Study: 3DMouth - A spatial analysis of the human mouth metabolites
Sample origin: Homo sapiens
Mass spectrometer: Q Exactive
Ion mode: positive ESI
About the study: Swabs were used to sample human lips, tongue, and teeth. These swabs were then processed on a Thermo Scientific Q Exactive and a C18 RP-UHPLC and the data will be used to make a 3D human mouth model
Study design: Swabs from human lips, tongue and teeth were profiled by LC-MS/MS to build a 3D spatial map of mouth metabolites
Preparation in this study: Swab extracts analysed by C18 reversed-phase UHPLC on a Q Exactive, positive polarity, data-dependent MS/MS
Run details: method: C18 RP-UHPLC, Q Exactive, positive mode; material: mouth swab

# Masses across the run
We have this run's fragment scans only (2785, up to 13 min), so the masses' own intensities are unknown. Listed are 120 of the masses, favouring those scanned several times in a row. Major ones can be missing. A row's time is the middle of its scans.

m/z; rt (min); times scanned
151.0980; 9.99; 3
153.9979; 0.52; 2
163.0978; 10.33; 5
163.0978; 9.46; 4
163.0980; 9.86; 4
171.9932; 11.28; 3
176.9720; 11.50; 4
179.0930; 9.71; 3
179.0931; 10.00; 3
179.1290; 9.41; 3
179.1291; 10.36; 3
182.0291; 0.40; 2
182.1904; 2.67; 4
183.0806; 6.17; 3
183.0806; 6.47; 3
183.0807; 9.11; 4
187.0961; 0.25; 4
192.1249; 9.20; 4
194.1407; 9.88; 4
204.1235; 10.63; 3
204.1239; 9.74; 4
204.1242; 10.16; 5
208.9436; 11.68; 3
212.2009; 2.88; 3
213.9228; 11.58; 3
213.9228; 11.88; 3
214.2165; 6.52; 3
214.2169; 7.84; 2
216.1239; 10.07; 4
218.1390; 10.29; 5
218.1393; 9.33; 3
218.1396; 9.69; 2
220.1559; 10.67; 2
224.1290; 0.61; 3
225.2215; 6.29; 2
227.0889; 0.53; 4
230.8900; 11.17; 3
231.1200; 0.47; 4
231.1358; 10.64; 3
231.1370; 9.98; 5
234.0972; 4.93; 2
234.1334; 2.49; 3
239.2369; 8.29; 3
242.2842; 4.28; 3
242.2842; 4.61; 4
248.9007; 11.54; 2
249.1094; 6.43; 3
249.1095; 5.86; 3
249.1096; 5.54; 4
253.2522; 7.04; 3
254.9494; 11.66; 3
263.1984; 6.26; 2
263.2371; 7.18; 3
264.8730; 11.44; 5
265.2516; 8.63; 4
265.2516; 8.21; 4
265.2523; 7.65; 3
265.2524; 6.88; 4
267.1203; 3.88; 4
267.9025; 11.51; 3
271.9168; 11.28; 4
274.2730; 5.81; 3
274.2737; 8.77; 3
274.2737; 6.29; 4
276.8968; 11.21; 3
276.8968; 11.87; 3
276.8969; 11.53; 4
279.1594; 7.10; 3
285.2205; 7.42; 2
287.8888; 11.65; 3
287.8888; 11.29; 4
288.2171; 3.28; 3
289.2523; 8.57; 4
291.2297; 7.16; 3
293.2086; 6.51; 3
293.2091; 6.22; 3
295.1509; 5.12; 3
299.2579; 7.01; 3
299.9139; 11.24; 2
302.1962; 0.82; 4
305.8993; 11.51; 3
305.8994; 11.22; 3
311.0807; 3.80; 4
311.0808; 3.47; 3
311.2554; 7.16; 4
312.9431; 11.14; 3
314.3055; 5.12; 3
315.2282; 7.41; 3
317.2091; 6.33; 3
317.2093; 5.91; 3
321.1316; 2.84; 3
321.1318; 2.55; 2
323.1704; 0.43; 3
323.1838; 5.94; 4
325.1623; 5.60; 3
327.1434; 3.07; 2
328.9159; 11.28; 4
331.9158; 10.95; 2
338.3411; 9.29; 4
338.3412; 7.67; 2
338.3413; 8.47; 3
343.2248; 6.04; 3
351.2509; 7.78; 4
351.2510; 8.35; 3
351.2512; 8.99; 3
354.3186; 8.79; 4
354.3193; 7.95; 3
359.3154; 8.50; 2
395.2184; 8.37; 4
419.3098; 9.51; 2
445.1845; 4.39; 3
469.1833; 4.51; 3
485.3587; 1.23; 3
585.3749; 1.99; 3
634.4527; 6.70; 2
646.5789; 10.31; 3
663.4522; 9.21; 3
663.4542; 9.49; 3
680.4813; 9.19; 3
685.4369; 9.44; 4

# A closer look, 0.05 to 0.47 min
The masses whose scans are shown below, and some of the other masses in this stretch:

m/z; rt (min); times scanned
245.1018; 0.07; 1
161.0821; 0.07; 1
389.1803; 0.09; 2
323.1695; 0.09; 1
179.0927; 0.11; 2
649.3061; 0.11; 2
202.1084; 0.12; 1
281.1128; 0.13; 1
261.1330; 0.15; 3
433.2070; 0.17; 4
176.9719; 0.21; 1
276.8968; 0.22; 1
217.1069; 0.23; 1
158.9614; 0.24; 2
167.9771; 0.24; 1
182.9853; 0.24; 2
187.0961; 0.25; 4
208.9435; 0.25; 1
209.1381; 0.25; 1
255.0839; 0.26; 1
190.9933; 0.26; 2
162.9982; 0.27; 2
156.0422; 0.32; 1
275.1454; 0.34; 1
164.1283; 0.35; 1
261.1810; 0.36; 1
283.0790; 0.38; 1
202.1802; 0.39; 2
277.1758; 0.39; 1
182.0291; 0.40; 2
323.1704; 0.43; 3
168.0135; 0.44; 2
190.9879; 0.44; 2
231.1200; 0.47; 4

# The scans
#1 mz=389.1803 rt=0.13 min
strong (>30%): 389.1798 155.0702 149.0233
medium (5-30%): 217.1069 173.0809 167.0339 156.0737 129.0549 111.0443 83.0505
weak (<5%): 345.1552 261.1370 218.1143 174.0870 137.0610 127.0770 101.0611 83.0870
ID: Tentatively 1,4,7,14,17-pentaoxacyclotricosane-8,13,18,23-tetrone, O=C1CCCCC(=O)OCCOC(=O)CCCCC(=O)OCCOCCO1 (C18H28O9, [M+H]+). Estimated probability 0.65.
Ranked candidates for C18H28O9 [M+H]+:
0.65 1,4,7,14,17-pentaoxacyclotricosane-8,13,18,23-tetrone, O=C1CCCCC(=O)OCCOC(=O)CCCCC(=O)OCCOCCO1
0.35 none of these
Fragment ions:
83.0505 = C5H7O+
111.0443 = C6H7O2+
129.0549 = C6H9O3+
149.0233 = C8H5O3+
155.0702 = C8H11O3+
167.0339 = C8H7O4+
173.0809 = C8H13O4+
217.1069 = C10H17O5+
345.1552 = C16H25O8+ (loss of C2H4O)
389.1798 = precursor

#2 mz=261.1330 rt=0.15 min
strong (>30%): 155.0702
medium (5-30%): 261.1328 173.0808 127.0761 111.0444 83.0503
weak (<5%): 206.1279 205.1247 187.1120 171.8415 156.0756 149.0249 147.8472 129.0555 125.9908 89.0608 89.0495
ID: Likely magnesium adduct ion: MgC12H19N3O2+. Estimated probability 0.65.

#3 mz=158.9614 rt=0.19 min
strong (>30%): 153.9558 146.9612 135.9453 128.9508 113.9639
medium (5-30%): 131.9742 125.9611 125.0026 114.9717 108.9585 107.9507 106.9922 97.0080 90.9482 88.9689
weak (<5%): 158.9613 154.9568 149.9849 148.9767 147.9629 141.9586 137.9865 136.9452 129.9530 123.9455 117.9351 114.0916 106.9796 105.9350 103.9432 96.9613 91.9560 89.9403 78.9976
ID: Reads as salt cluster ion. Estimated probability 0.80.

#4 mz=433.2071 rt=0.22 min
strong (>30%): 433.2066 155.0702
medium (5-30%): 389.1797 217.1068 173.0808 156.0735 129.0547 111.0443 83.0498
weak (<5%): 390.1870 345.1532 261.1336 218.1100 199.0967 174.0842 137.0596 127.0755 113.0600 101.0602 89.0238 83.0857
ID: Tentatively 1,4,7,14,17,20-hexaoxacyclohexacosane-8,13,21,26-tetrone, O=C1CCCCC(=O)OCCOCCOC(=O)CCCCC(=O)OCCOCCO1 (C20H32O10, [M+H]+). Estimated probability 0.67. Class: Carboxylic acids and derivatives.
Ranked candidates for C20H32O10 [M+H]+:
0.67 1,4,7,14,17,20-hexaoxacyclohexacosane-8,13,21,26-tetrone, O=C1CCCCC(=O)OCCOCCOC(=O)CCCCC(=O)OCCOCCO1
0.33 none of these
Fragment ions:
83.0498 = C5H7O+
111.0443 = C6H7O2+
127.0755 = C7H11O2+
129.0547 = C6H9O3+
155.0702 = C8H11O3+
173.0808 = C8H13O4+
217.1068 = C10H17O5+
389.1797 = C18H29O9+ (loss of C2H4O)
433.2066 = precursor

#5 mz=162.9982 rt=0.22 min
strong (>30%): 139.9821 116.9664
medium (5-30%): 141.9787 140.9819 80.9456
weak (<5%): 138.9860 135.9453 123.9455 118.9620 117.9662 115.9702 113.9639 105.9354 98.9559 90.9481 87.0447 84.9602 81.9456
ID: Reads as inorganic or metal-containing ion. Estimated probability 0.80.

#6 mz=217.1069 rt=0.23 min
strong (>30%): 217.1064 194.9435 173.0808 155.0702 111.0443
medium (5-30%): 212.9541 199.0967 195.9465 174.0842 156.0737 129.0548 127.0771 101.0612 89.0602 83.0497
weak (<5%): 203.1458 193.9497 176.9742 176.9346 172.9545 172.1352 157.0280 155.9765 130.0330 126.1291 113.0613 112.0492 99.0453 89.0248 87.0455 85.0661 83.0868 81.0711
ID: Tentatively Lactone G (AA-DEG), O=C1CCCCC(=O)OCCOCCO1 (C10H16O5, [M+H]+). This scan alone may not settle the call. Estimated probability 0.53.
Ranked candidates for C10H16O5 [M+H]+:
0.53 Lactone G (AA-DEG), O=C1CCCCC(=O)OCCOCCO1
0.47 none of these
Fragment ions:
83.0497 = C5H7O+
89.0602 = C4H9O2+
101.0612 = C5H9O2+
111.0443 = C6H7O2+
127.0771 = C7H11O2+ (loss of C3H6O3)
129.0548 = C6H9O3+ (loss of C4H8O2)
155.0702 = C8H11O3+ (loss of C2H6O2)
173.0808 = C8H13O4+ (loss of C2H4O)
199.0967 = C10H15O4+ (loss of H2O)
217.1064 = precursor

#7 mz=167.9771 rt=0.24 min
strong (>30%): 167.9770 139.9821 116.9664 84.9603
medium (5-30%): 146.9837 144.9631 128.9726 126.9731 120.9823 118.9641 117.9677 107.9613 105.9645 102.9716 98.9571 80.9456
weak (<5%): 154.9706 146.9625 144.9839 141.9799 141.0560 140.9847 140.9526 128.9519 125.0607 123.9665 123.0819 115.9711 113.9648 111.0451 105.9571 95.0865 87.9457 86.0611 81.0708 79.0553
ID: Reads as inorganic or metal-containing ion. Estimated probability 0.80.

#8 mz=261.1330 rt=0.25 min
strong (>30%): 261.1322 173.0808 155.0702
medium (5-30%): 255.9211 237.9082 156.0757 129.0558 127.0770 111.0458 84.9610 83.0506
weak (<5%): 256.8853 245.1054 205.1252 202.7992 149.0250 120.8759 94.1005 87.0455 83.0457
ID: Likely magnesium adduct ion: MgC12H19N3O2+. Estimated probability 0.65.

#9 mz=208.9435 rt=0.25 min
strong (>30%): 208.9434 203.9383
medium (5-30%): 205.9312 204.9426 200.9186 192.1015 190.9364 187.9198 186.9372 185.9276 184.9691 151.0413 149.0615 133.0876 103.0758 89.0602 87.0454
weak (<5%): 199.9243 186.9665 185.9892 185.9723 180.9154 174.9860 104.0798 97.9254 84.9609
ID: Reads as inorganic or metal-containing ion. Estimated probability 0.80.

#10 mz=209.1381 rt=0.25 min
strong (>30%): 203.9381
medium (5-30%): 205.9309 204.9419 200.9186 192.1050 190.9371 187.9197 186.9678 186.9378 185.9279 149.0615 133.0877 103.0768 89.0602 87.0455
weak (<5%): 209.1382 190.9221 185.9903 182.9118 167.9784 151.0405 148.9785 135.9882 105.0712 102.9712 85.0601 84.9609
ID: Composition C9H21O5+; not identified further. Some main peaks are unassigned, so the spectrum may be mixed.

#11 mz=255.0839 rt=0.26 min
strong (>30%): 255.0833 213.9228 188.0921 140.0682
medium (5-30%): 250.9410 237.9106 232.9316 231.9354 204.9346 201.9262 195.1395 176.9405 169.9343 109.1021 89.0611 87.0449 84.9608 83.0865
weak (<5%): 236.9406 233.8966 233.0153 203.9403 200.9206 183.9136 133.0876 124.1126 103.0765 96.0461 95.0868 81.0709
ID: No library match. No confident formula. Low-mass fragments fit 103.0765 C5H11O2+, 95.0868 C7H11+, 89.0611 C4H9O2+, 87.0449 C4H7O2+, 83.0865 C6H11+, 81.0709 C6H9+.

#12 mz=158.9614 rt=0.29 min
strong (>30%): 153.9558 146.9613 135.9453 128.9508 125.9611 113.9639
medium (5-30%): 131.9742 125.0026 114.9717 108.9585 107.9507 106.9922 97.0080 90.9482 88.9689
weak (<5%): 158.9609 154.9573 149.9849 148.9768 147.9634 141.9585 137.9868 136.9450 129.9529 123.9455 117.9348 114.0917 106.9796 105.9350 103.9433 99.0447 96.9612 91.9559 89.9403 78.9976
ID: Reads as salt cluster ion. Estimated probability 0.80.

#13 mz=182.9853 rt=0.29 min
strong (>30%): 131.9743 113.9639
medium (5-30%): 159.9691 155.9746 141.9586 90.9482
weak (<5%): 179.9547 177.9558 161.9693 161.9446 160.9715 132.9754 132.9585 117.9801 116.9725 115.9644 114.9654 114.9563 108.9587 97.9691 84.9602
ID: Reads as inorganic or metal-containing ion. Estimated probability 0.80.

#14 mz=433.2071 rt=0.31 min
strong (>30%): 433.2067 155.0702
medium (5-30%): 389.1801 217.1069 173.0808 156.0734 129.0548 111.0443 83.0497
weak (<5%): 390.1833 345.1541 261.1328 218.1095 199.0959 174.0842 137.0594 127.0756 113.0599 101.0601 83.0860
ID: Tentatively 1,4,7,14,17,20-hexaoxacyclohexacosane-8,13,21,26-tetrone, O=C1CCCCC(=O)OCCOCCOC(=O)CCCCC(=O)OCCOCCO1 (C20H32O10, [M+H]+). Estimated probability 0.67. Class: Carboxylic acids and derivatives.
Ranked candidates for C20H32O10 [M+H]+:
0.67 1,4,7,14,17,20-hexaoxacyclohexacosane-8,13,21,26-tetrone, O=C1CCCCC(=O)OCCOCCOC(=O)CCCCC(=O)OCCOCCO1
0.33 none of these
Fragment ions:
83.0497 = C5H7O+
111.0443 = C6H7O2+
127.0756 = C7H11O2+
129.0548 = C6H9O3+
155.0702 = C8H11O3+
173.0808 = C8H13O4+
217.1069 = C10H17O5+
389.1801 = C18H29O9+ (loss of C2H4O)
433.2067 = precursor

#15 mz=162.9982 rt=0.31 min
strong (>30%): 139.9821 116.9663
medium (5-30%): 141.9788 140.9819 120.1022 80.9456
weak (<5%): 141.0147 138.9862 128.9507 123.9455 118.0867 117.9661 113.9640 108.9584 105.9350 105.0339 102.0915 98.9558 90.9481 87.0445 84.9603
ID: Reads as inorganic or metal-containing ion. Estimated probability 0.80.

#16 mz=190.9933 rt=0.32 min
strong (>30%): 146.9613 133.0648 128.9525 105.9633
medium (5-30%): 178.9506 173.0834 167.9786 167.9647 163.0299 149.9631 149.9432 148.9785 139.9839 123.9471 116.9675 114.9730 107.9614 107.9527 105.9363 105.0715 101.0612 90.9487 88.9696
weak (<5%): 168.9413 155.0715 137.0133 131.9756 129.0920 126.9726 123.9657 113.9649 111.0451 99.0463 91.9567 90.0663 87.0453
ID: Reads as inorganic or metal-containing ion. Estimated probability 0.80.

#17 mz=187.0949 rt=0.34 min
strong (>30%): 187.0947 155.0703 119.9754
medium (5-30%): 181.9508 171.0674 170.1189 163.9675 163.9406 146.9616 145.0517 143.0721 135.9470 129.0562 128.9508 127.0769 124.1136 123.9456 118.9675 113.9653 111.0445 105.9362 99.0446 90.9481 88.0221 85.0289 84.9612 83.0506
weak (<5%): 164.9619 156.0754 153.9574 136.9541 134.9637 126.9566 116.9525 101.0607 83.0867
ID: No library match. No confident formula. Precursor loses CH4O to 155.0703.

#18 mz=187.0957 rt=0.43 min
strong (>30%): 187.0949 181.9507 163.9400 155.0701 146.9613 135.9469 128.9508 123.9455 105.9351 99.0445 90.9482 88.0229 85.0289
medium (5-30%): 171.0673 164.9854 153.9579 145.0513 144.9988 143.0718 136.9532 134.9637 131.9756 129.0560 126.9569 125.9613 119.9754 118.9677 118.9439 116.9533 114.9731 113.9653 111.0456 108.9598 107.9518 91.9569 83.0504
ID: Reads as inorganic or metal-containing ion. Estimated probability 0.80.

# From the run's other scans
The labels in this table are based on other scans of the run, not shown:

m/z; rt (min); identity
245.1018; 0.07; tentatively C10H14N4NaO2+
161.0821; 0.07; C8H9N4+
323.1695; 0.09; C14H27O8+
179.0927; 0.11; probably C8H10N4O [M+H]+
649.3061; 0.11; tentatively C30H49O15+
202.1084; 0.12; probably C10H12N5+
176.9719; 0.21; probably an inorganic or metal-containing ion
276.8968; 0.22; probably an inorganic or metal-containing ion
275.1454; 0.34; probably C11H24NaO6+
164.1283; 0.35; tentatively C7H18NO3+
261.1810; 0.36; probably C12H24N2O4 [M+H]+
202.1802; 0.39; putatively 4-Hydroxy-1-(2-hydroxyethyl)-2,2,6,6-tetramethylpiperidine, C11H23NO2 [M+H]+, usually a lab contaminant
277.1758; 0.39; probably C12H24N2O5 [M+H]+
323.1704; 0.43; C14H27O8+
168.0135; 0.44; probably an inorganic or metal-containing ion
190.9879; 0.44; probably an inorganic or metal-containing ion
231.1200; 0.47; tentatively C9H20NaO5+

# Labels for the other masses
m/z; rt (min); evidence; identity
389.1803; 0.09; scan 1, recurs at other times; tentatively 1,4,7,14,17-pentaoxacyclotricosane-8,13,18,23-tetrone, C18H28O9 [M+H]+, usually a lab contaminant (perhaps background, or a peak's tail)
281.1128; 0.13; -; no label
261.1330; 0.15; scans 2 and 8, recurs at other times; probably a magnesium adduct ion (perhaps background, or a peak's tail)
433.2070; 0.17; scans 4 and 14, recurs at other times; tentatively 1,4,7,14,17,20-hexaoxacyclohexacosane-8,13,21,26-tetrone, C20H32O10 [M+H]+, usually a lab contaminant (perhaps background, or a peak's tail)
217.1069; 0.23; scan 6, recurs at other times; tentatively Lactone G (AA-DEG), C10H16O5 [M+H]+, usually a lab contaminant (perhaps background, or a peak's tail)
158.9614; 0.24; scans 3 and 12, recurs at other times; probably a salt cluster ion (perhaps background, or a peak's tail)
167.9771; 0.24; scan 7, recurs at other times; probably an inorganic or metal-containing ion (perhaps background, or a peak's tail)
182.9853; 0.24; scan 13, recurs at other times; probably an inorganic or metal-containing ion (perhaps background, or a peak's tail)
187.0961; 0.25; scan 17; no label
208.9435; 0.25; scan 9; probably an inorganic or metal-containing ion
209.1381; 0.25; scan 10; probably C9H21O5+ (the spectrum may be mixed)
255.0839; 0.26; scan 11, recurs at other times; no label (perhaps background, or a peak's tail)
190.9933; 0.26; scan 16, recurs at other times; probably an inorganic or metal-containing ion (perhaps background, or a peak's tail)
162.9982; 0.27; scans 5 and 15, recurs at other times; probably an inorganic or metal-containing ion (perhaps background, or a peak's tail)
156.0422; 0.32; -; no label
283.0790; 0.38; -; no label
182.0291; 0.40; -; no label